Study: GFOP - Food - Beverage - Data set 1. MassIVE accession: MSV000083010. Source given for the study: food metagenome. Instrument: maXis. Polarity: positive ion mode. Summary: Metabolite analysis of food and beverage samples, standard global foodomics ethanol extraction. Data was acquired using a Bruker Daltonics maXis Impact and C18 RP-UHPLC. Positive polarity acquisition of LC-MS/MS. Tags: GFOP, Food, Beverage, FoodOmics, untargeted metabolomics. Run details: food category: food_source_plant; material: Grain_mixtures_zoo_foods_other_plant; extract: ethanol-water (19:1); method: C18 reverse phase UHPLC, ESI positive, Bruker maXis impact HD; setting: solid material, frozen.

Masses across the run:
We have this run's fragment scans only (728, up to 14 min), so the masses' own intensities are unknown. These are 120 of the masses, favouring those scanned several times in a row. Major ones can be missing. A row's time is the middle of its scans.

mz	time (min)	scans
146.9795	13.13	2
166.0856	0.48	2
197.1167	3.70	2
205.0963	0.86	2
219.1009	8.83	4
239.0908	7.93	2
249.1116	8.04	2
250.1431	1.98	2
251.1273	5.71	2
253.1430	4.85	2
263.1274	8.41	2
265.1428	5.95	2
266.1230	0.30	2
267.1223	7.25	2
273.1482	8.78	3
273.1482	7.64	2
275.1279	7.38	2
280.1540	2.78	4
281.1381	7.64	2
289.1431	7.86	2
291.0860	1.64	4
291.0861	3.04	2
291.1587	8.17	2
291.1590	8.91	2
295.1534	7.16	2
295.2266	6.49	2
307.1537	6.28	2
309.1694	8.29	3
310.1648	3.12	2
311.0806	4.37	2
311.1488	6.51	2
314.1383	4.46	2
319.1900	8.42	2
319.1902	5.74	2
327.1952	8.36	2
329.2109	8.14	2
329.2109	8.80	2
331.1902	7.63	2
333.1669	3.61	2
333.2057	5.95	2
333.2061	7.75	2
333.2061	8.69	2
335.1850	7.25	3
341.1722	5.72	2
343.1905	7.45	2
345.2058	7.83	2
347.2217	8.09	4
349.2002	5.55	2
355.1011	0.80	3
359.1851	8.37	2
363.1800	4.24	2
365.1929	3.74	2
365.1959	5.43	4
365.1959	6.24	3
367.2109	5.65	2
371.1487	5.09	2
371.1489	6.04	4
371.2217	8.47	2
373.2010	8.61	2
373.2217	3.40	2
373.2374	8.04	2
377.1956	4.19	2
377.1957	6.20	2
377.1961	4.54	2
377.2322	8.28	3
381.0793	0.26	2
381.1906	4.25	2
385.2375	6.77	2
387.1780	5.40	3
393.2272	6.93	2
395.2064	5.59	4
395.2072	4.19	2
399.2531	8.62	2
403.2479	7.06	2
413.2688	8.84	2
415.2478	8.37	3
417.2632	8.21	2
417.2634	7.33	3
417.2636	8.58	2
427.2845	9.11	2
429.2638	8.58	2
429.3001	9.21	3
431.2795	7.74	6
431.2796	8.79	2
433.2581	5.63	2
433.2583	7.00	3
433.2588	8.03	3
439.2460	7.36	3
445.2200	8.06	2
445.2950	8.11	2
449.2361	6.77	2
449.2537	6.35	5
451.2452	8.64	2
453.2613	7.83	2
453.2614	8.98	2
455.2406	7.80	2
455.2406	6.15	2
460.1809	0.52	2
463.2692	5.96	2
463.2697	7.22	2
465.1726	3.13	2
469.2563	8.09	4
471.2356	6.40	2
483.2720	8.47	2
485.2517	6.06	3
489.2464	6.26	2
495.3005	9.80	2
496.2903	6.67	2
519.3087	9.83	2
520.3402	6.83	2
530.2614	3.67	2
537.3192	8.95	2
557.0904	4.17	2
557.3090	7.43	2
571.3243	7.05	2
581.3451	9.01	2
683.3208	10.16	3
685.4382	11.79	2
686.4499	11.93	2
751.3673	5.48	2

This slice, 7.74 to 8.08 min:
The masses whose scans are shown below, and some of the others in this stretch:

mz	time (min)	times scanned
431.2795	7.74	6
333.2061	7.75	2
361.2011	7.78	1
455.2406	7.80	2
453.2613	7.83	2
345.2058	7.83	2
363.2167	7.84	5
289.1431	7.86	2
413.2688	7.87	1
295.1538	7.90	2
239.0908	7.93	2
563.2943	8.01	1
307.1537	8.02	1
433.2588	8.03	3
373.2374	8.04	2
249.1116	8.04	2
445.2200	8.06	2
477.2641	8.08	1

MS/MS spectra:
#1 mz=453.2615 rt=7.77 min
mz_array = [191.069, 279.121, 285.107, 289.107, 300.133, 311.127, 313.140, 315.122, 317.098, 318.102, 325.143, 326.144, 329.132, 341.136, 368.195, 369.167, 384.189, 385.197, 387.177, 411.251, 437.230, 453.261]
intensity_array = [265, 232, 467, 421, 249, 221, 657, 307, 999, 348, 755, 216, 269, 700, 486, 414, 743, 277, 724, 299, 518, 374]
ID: Likely formula C26H38O5 ([M+Na]+, ion C26H38NaO5+). This ion alone may not settle the call. Estimated probability 0.88.
Peak assignments:
191.069 C11H11O3+
285.107 C15H18NaO4+
289.107 C16H17O5+
329.132 C17H22NaO5+
341.136 C18H22NaO5+
369.167 C20H26NaO5+ (loss of C6H12)
385.197 C21H30NaO5+ (loss of C5H8)
437.230 C25H34NaO5+ (loss of CH4)
453.261 C26H38NaO5+ (precursor)

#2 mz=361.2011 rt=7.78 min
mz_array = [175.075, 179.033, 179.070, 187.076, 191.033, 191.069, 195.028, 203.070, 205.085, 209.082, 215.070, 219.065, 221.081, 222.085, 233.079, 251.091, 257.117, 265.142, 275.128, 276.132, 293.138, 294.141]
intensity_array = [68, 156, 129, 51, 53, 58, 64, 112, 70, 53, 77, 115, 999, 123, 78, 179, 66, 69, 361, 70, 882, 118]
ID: Best ion formula, uncertain: C21H29O5+. Estimated probability 0.80.
Peak assignments:
175.075 C11H11O2+
179.033 C9H7O4+
179.070 C10H11O3+
187.076 C12H11O2+
191.033 C10H7O4+
191.069 C11H11O3+
195.028 C9H7O5+
203.070 C12H11O3+
205.085 C12H13O3+
209.082 C11H13O4+
215.070 C13H11O3+
219.065 C12H11O4+
221.081 C12H13O4+
233.079 C13H13O4+
251.091 C13H15O5+
257.117 C16H17O3+
265.142 C15H21O4+ (loss of C6H8O)
275.128 C16H19O4+ (loss of C5H10O)
293.138 C16H21O5+ (loss of C5H8)

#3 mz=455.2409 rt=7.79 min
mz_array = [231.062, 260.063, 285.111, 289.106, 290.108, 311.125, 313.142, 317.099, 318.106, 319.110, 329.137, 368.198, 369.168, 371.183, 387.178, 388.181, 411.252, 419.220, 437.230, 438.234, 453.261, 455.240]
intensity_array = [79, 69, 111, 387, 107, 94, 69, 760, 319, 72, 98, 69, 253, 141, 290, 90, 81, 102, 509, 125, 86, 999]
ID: Likely formula C25H36O6 ([M+Na]+, ion C25H36NaO6+). Estimated probability 0.97.
Peak assignments:
311.125 C17H20NaO4+
329.137 C19H21O5+
411.252 C24H36NaO4+ (loss of CO2)
437.230 C25H34NaO5+ (loss of H2O)
455.240 C25H36NaO6+ (precursor)

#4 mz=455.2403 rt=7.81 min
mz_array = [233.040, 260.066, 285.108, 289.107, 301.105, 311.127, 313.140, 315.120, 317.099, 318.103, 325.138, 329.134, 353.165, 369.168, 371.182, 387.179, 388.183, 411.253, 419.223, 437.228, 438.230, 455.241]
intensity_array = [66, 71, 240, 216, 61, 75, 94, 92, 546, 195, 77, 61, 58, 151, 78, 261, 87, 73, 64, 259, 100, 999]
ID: Likely formula C25H36O6 ([M+Na]+, ion C25H36NaO6+). Estimated probability 0.94.
Peak assignments:
233.040 C10H10NaO5+
285.108 C15H18NaO4+
289.107 C16H17O5+
325.138 C18H22NaO4+
329.134 C17H22NaO5+
437.228 C25H34NaO5+ (loss of H2O)
455.241 C25H36NaO6+ (precursor)

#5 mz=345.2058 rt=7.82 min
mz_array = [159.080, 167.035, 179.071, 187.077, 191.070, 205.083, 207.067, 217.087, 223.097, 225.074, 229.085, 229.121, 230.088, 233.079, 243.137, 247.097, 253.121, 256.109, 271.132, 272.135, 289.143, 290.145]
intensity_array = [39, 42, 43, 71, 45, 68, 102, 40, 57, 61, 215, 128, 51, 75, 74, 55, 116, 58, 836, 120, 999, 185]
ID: The ion is C21H29O4+. This ion alone may not settle the call. Estimated probability 0.93.
Peak assignments:
179.071 C10H11O3+
191.070 C11H11O3+
205.083 C12H13O3+
223.097 C12H15O4+
229.085 C14H13O3+
229.121 C15H17O2+
233.079 C13H13O4+
243.137 C16H19O2+
247.097 C14H15O4+ (loss of C7H14)
271.132 C17H19O3+ (loss of C4H10O)
289.143 C17H21O4+ (loss of C4H8)

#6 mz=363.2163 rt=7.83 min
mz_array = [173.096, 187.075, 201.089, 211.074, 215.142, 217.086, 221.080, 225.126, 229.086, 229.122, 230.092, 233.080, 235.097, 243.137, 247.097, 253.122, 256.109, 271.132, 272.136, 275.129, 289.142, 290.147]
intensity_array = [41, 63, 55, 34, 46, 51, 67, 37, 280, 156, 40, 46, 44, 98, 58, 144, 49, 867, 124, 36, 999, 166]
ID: Likely formula C21H30O5 ([M+H]+, ion C21H31O5+). Much of the strong signal is not assigned to this ion.

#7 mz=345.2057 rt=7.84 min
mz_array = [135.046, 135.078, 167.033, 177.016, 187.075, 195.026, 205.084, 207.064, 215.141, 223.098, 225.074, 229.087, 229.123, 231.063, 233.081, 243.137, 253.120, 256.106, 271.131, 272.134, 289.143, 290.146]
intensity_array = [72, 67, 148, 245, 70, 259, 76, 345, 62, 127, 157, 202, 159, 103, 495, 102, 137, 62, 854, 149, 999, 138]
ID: Elutes with scan 6, and together they fit one molecule, C21H30O5, as [M+H]+ there and [M+H-H2O]+ here. That would make the ion C21H29O4+.
Peak assignments:
167.033 C8H7O4+
177.016 C9H5O4+
187.075 C12H11O2+
205.084 C12H13O3+
207.064 C11H11O4+
215.141 C15H19O+
231.063 C13H11O4+
233.081 C13H13O4+
243.137 C16H19O2+
271.131 C17H19O3+ (loss of C4H10O)
289.143 C17H21O4+ (loss of C4H8)

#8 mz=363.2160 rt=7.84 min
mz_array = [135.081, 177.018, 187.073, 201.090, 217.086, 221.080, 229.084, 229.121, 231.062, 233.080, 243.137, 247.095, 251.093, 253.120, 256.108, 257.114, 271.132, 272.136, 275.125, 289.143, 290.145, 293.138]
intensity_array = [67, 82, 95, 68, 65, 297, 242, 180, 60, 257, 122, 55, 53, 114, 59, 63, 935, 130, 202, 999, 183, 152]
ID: Likely formula C21H30O5 ([M+H]+, ion C21H31O5+). Estimated probability 0.94.
Peak assignments:
135.081 C9H11O+
177.018 C9H5O4+
187.073 C12H11O2+
201.090 C13H13O2+
217.086 C13H13O3+
221.080 C12H13O4+
229.121 C15H17O2+
233.080 C13H13O4+
243.137 C16H19O2+
247.095 C14H15O4+
275.125 C16H19O4+ (loss of C5H12O)
289.143 C17H21O4+ (loss of C4H10O)
293.138 C16H21O5+ (loss of C5H10)

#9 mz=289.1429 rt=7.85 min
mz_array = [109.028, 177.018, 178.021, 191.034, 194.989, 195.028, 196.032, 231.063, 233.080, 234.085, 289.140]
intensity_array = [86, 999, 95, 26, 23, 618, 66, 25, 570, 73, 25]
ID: Likely formula C17H20O4 ([M+H]+, ion C17H21O4+). Estimated probability 0.71.
Peak assignments:
109.028 C6H5O2+
177.018 C9H5O4+
233.080 C13H13O4+ (loss of C4H8)
289.140 C17H21O4+ (precursor)
Possible structures for C17H20O4 [M+H]+ (probability):
CC(C)=CCc1cc(C(=O)O)cc(C(=O)C=C(C)C)c1O 0.23
CC(C)=CCc1cc(C(=O)O)cc2c1OC(C)(C)CC2=O 0.15
something else 0.62

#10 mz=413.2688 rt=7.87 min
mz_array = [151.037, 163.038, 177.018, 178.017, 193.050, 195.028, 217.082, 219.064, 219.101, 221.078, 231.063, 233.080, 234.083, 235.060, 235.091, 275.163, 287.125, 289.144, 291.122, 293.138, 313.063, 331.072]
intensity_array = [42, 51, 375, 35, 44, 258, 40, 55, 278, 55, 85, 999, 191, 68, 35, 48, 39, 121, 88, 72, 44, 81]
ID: Best ion formula, uncertain: C26H37O4+. Estimated probability 0.86.
Peak assignments:
151.037 C8H7O3+
163.038 C9H7O3+
177.018 C9H5O4+
193.050 C10H9O4+
219.064 C12H11O4+
219.101 C13H15O3+
231.063 C13H11O4+
233.080 C13H13O4+
275.163 C17H23O3+
289.144 C17H21O4+
Possible structures for C26H36O4 [M+H]+ (probability):
CC(C)=CCC1=C2OC(C)(C)C=CC2(CC=C(C)C)C(=O)C(C(=O)CC(C)C)=C1O 0.14
CCC(C)C(=O)C1=C(O)C(CC=C(C)C)=C2OC(C)(C)C=CC2(CC=C(C)C)C1=O (in silico) 0.04
something else 0.82

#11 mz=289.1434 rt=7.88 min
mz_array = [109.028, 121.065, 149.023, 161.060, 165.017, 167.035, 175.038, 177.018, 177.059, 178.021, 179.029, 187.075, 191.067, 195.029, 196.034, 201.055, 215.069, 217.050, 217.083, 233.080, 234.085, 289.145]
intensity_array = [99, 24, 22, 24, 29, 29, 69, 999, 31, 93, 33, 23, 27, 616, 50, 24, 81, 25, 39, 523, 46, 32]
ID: The ion is C17H21O4+. Estimated probability 0.97.
Peak assignments:
109.028 C6H5O2+
175.038 C10H7O3+
177.018 C9H5O4+
215.069 C13H11O3+ (loss of C4H10O)
233.080 C13H13O4+ (loss of C4H8)
289.145 C17H21O4+ (precursor)
Possible structures for C17H20O4 [M+H]+ (probability):
CC(C)=CCc1cc(C(=O)O)cc(C(=O)C=C(C)C)c1O 0.23
CC(C)=CCc1cc(C(=O)O)cc2c1OC(C)(C)CC2=O 0.15
something else 0.62

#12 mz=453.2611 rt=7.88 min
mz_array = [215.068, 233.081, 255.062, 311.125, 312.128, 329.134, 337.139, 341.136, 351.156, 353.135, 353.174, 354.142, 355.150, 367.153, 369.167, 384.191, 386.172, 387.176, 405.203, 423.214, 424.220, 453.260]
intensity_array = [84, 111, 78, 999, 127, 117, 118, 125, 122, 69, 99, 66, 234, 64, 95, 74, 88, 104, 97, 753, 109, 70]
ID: Likely formula C26H38O5 ([M+Na]+, ion C26H38NaO5+). This ion alone may not settle the call. Estimated probability 0.80.
Peak assignments:
233.081 C13H13O4+
255.062 C13H12NaO4+
311.125 C17H20NaO4+
337.139 C19H22NaO4+
341.136 C18H22NaO5+
351.156 C20H24NaO4+
353.135 C19H22NaO5+
355.150 C19H24NaO5+ (loss of C7H14)
367.153 C20H24NaO5+ (loss of C6H14)
369.167 C20H26NaO5+ (loss of C6H12)
423.214 C24H32NaO5+ (loss of C2H6)
453.260 C26H38NaO5+ (precursor)

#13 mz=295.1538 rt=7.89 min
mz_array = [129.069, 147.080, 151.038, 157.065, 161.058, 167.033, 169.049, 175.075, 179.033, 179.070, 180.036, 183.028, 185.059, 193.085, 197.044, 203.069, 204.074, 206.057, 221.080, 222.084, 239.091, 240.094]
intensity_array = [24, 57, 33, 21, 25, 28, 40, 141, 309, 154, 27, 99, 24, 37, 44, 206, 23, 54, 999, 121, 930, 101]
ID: Likely formula C16H22O5 ([M+H]+, ion C16H23O5+). Estimated probability 0.99.
Peak assignments:
147.080 C10H11O+
175.075 C11H11O2+
179.033 C9H7O4+
179.070 C10H11O3+
183.028 C8H7O5+
197.044 C9H9O5+ (loss of C7H14)
221.080 C12H13O4+ (loss of C4H10O)
239.091 C12H15O5+ (loss of C4H8)

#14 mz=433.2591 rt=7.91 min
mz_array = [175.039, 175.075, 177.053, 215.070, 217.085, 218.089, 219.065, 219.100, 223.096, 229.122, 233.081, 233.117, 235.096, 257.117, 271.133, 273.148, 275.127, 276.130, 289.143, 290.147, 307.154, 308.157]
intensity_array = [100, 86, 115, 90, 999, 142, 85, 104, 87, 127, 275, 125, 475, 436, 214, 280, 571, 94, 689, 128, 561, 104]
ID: Likely formula C25H36O6 ([M+H]+, ion C25H37O6+). Estimated probability 0.83.
Peak assignments:
175.039 C10H7O3+
175.075 C11H11O2+
177.053 C10H9O3+
215.070 C13H11O3+
217.085 C13H13O3+
219.065 C12H11O4+
219.100 C13H15O3+
223.096 C12H15O4+
229.122 C15H17O2+
233.081 C13H13O4+
233.117 C14H17O3+
235.096 C13H15O4+
257.117 C16H17O3+
271.133 C17H19O3+
273.148 C17H21O3+
275.127 C16H19O4+
289.143 C17H21O4+
307.154 C17H23O5+

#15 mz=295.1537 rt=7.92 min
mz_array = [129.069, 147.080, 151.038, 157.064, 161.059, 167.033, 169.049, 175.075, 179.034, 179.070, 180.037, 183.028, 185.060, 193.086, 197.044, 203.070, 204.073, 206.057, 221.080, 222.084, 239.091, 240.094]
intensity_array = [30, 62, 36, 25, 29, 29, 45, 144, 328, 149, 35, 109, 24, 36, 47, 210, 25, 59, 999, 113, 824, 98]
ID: Likely formula C16H22O5 ([M+H]+, ion C16H23O5+). Estimated probability 0.99.
Peak assignments:
147.080 C10H11O+
169.049 C8H9O4+
175.075 C11H11O2+
179.034 C9H7O4+
179.070 C10H11O3+
183.028 C8H7O5+
197.044 C9H9O5+ (loss of C7H14)
221.080 C12H13O4+ (loss of C4H10O)
239.091 C12H15O5+ (loss of C4H8)

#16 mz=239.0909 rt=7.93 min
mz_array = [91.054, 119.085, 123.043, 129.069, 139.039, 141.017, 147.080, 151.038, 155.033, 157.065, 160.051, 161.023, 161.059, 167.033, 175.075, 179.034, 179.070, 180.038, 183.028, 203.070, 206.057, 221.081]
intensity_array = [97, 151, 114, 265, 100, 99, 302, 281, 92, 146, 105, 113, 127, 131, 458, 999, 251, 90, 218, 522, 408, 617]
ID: The ion is C12H15O5+. Estimated probability 1.00.
Peak assignments:
91.054 C7H7+
119.085 C9H11+
123.043 C7H7O2+
129.069 C10H9+
139.039 C7H7O3+
141.017 C6H5O4+ (loss of C6H10O)
147.080 C10H11O+ (loss of C2H4O4)
151.038 C8H7O3+ (loss of C4H8O2)
155.033 C7H7O4+ (loss of C5H8O)
157.065 C11H9O+
161.023 C9H5O3+
161.059 C10H9O2+ (loss of C2H6O3)
167.033 C8H7O4+ (loss of C4H8O)
175.075 C11H11O2+ (loss of CH2O2 + H2O)
179.034 C9H7O4+ (loss of C3H8O)
179.070 C10H11O3+ (loss of C2H4O2)
183.028 C8H7O5+ (loss of C4H8)
203.070 C12H11O3+ (loss of 2 H2O)
221.081 C12H13O4+ (loss of H2O)

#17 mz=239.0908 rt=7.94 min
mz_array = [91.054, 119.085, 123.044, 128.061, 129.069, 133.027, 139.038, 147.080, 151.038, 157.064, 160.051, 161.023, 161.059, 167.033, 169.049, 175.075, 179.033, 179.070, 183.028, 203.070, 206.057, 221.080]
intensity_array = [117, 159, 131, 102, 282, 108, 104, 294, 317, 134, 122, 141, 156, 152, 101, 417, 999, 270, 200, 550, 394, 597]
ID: The ion is C12H15O5+. Estimated probability 1.00.
Peak assignments:
91.054 C7H7+
119.085 C9H11+
123.044 C7H7O2+
129.069 C10H9+
133.027 C8H5O2+
139.038 C7H7O3+
147.080 C10H11O+ (loss of C2H4O4)
151.038 C8H7O3+ (loss of C4H8O2)
157.064 C11H9O+
161.023 C9H5O3+
161.059 C10H9O2+ (loss of C2H6O3)
167.033 C8H7O4+ (loss of C4H8O)
169.049 C8H9O4+ (loss of C4H6O)
175.075 C11H11O2+ (loss of CH2O2 + H2O)
179.033 C9H7O4+ (loss of C3H8O)
179.070 C10H11O3+ (loss of C2H4O2)
183.028 C8H7O5+ (loss of C4H8)
203.070 C12H11O3+ (loss of 2 H2O)
221.080 C12H13O4+ (loss of H2O)

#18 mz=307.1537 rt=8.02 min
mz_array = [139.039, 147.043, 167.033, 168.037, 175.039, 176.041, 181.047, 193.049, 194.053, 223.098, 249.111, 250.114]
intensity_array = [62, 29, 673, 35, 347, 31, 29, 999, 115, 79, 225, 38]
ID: Likely formula C17H22O5 ([M+H]+, ion C17H23O5+). Estimated probability 0.90.
Peak assignments:
139.039 C7H7O3+
167.033 C8H7O4+
175.039 C10H7O3+
193.049 C10H9O4+
249.111 C14H17O4+ (loss of C3H6O)

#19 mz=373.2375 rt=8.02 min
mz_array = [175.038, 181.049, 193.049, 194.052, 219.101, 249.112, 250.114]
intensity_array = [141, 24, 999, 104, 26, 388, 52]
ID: Likely formula C23H32O4 ([M+H]+, ion C23H33O4+). Estimated probability 0.89.
Peak assignments:
175.038 C10H7O3+
193.049 C10H9O4+
249.112 C14H17O4+
Possible structures for C23H32O4 [M+H]+ (probability):
CC(C)=CCCC(C)=CCc1c(O)c(CC=C(C)C)c(C)c(C(=O)O)c1O 0.10
CC(=O)c1c(O)c(CC=C(C)C)c(O)c(CC=C(C)CCC=C(C)C)c1O (in silico) 0.06
CC(=O)C1=C(O)C(CC=C(C)C)=C(O)C(CC=C(C)C)(CC=C(C)C)C1=O 0.04
something else 0.80

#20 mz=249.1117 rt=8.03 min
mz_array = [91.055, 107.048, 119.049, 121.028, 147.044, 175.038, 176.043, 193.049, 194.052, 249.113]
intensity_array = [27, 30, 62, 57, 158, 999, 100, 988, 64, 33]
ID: The ion is C14H17O4+. Estimated probability 1.00.
Peak assignments:
119.049 C8H7O+
121.028 C7H5O2+
147.044 C9H7O2+
175.038 C10H7O3+ (loss of C4H10O)
193.049 C10H9O4+ (loss of C4H8)
249.113 C14H17O4+ (precursor)

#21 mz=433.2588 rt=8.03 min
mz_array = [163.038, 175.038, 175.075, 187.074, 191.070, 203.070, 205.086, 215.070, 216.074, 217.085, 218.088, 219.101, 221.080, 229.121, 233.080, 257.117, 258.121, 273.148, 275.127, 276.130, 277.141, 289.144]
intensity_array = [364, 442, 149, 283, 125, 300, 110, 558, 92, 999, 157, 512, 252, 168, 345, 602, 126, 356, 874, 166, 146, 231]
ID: Likely formula C25H36O6 ([M+H]+, ion C25H37O6+). Estimated probability 0.78.
Peak assignments:
163.038 C9H7O3+
175.038 C10H7O3+
175.075 C11H11O2+
187.074 C12H11O2+
191.070 C11H11O3+
203.070 C12H11O3+
205.086 C12H13O3+
215.070 C13H11O3+
217.085 C13H13O3+
219.101 C13H15O3+
221.080 C12H13O4+
229.121 C15H17O2+
233.080 C13H13O4+
257.117 C16H17O3+
273.148 C17H21O3+
275.127 C16H19O4+
277.141 C16H21O4+
289.144 C17H21O4+

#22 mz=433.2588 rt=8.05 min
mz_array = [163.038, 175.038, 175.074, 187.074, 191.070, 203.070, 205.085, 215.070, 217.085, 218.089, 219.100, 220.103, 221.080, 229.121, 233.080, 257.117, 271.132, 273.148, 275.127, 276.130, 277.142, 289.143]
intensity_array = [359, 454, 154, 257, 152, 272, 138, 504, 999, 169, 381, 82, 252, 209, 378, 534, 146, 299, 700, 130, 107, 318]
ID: Likely formula C25H36O6 ([M+H]+, ion C25H37O6+). Estimated probability 0.78.
Peak assignments:
163.038 C9H7O3+
175.038 C10H7O3+
175.074 C11H11O2+
187.074 C12H11O2+
191.070 C11H11O3+
203.070 C12H11O3+
205.085 C12H13O3+
215.070 C13H11O3+
217.085 C13H13O3+
219.100 C13H15O3+
221.080 C12H13O4+
229.121 C15H17O2+
233.080 C13H13O4+
257.117 C16H17O3+
271.132 C17H19O3+
273.148 C17H21O3+
275.127 C16H19O4+
277.142 C16H21O4+
289.143 C17H21O4+

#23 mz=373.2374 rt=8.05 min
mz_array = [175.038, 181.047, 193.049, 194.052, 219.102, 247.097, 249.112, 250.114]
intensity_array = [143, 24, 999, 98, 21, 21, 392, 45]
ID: Likely formula C23H32O4 ([M+H]+, ion C23H33O4+). Estimated probability 0.89.
Peak assignments:
175.038 C10H7O3+
193.049 C10H9O4+
249.112 C14H17O4+
Possible structures for C23H32O4 [M+H]+ (probability):
CC(C)=CCCC(C)=CCc1c(O)c(CC=C(C)C)c(C)c(C(=O)O)c1O 0.10
CC(=O)c1c(O)c(CC=C(C)C)c(O)c(CC=C(C)CCC=C(C)C)c1O (in silico) 0.06
CC(=O)C1=C(O)C(CC=C(C)C)=C(O)C(CC=C(C)C)(CC=C(C)C)C1=O 0.04
something else 0.80

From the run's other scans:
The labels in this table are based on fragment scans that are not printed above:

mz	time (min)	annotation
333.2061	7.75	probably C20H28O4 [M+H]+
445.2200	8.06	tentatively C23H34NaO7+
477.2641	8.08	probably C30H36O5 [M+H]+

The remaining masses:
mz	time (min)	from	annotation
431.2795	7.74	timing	probably [M+H]+ of the molecule that gives 453.2613 (C26H38O5)
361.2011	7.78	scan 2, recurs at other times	tentatively C21H29O5+ (perhaps background, or a peak's tail)
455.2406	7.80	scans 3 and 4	probably C25H36O6 [M+Na]+
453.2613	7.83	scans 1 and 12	probably C26H38O5 [M+Na]+
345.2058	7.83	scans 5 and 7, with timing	probably [M+H-H2O]+ of the molecule that gives 363.2167 (C21H30O5)
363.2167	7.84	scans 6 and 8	probably C21H30O5 [M+H]+ (the spectrum may be mixed)
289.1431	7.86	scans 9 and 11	probably C17H20O4 [M+H]+
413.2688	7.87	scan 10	tentatively C26H37O4+
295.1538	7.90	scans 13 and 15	probably C16H22O5 [M+H]+
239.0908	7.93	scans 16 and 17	C12H15O5+
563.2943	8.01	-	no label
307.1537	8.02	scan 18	probably C17H22O5 [M+H]+
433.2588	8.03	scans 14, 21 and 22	probably C25H36O6 [M+H]+
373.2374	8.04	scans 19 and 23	probably C23H32O4 [M+H]+
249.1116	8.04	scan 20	C14H17O4+

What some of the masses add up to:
- At 7.83 min, 2 masses probably come from one molecule, C26H38O5: 453.2613 [M+Na]+ and 431.2795 [M+H]+.
- At 7.84 min, 2 masses probably come from one molecule, C21H30O5: 363.2167 [M+H]+ and 345.2058 [M+H-H2O]+.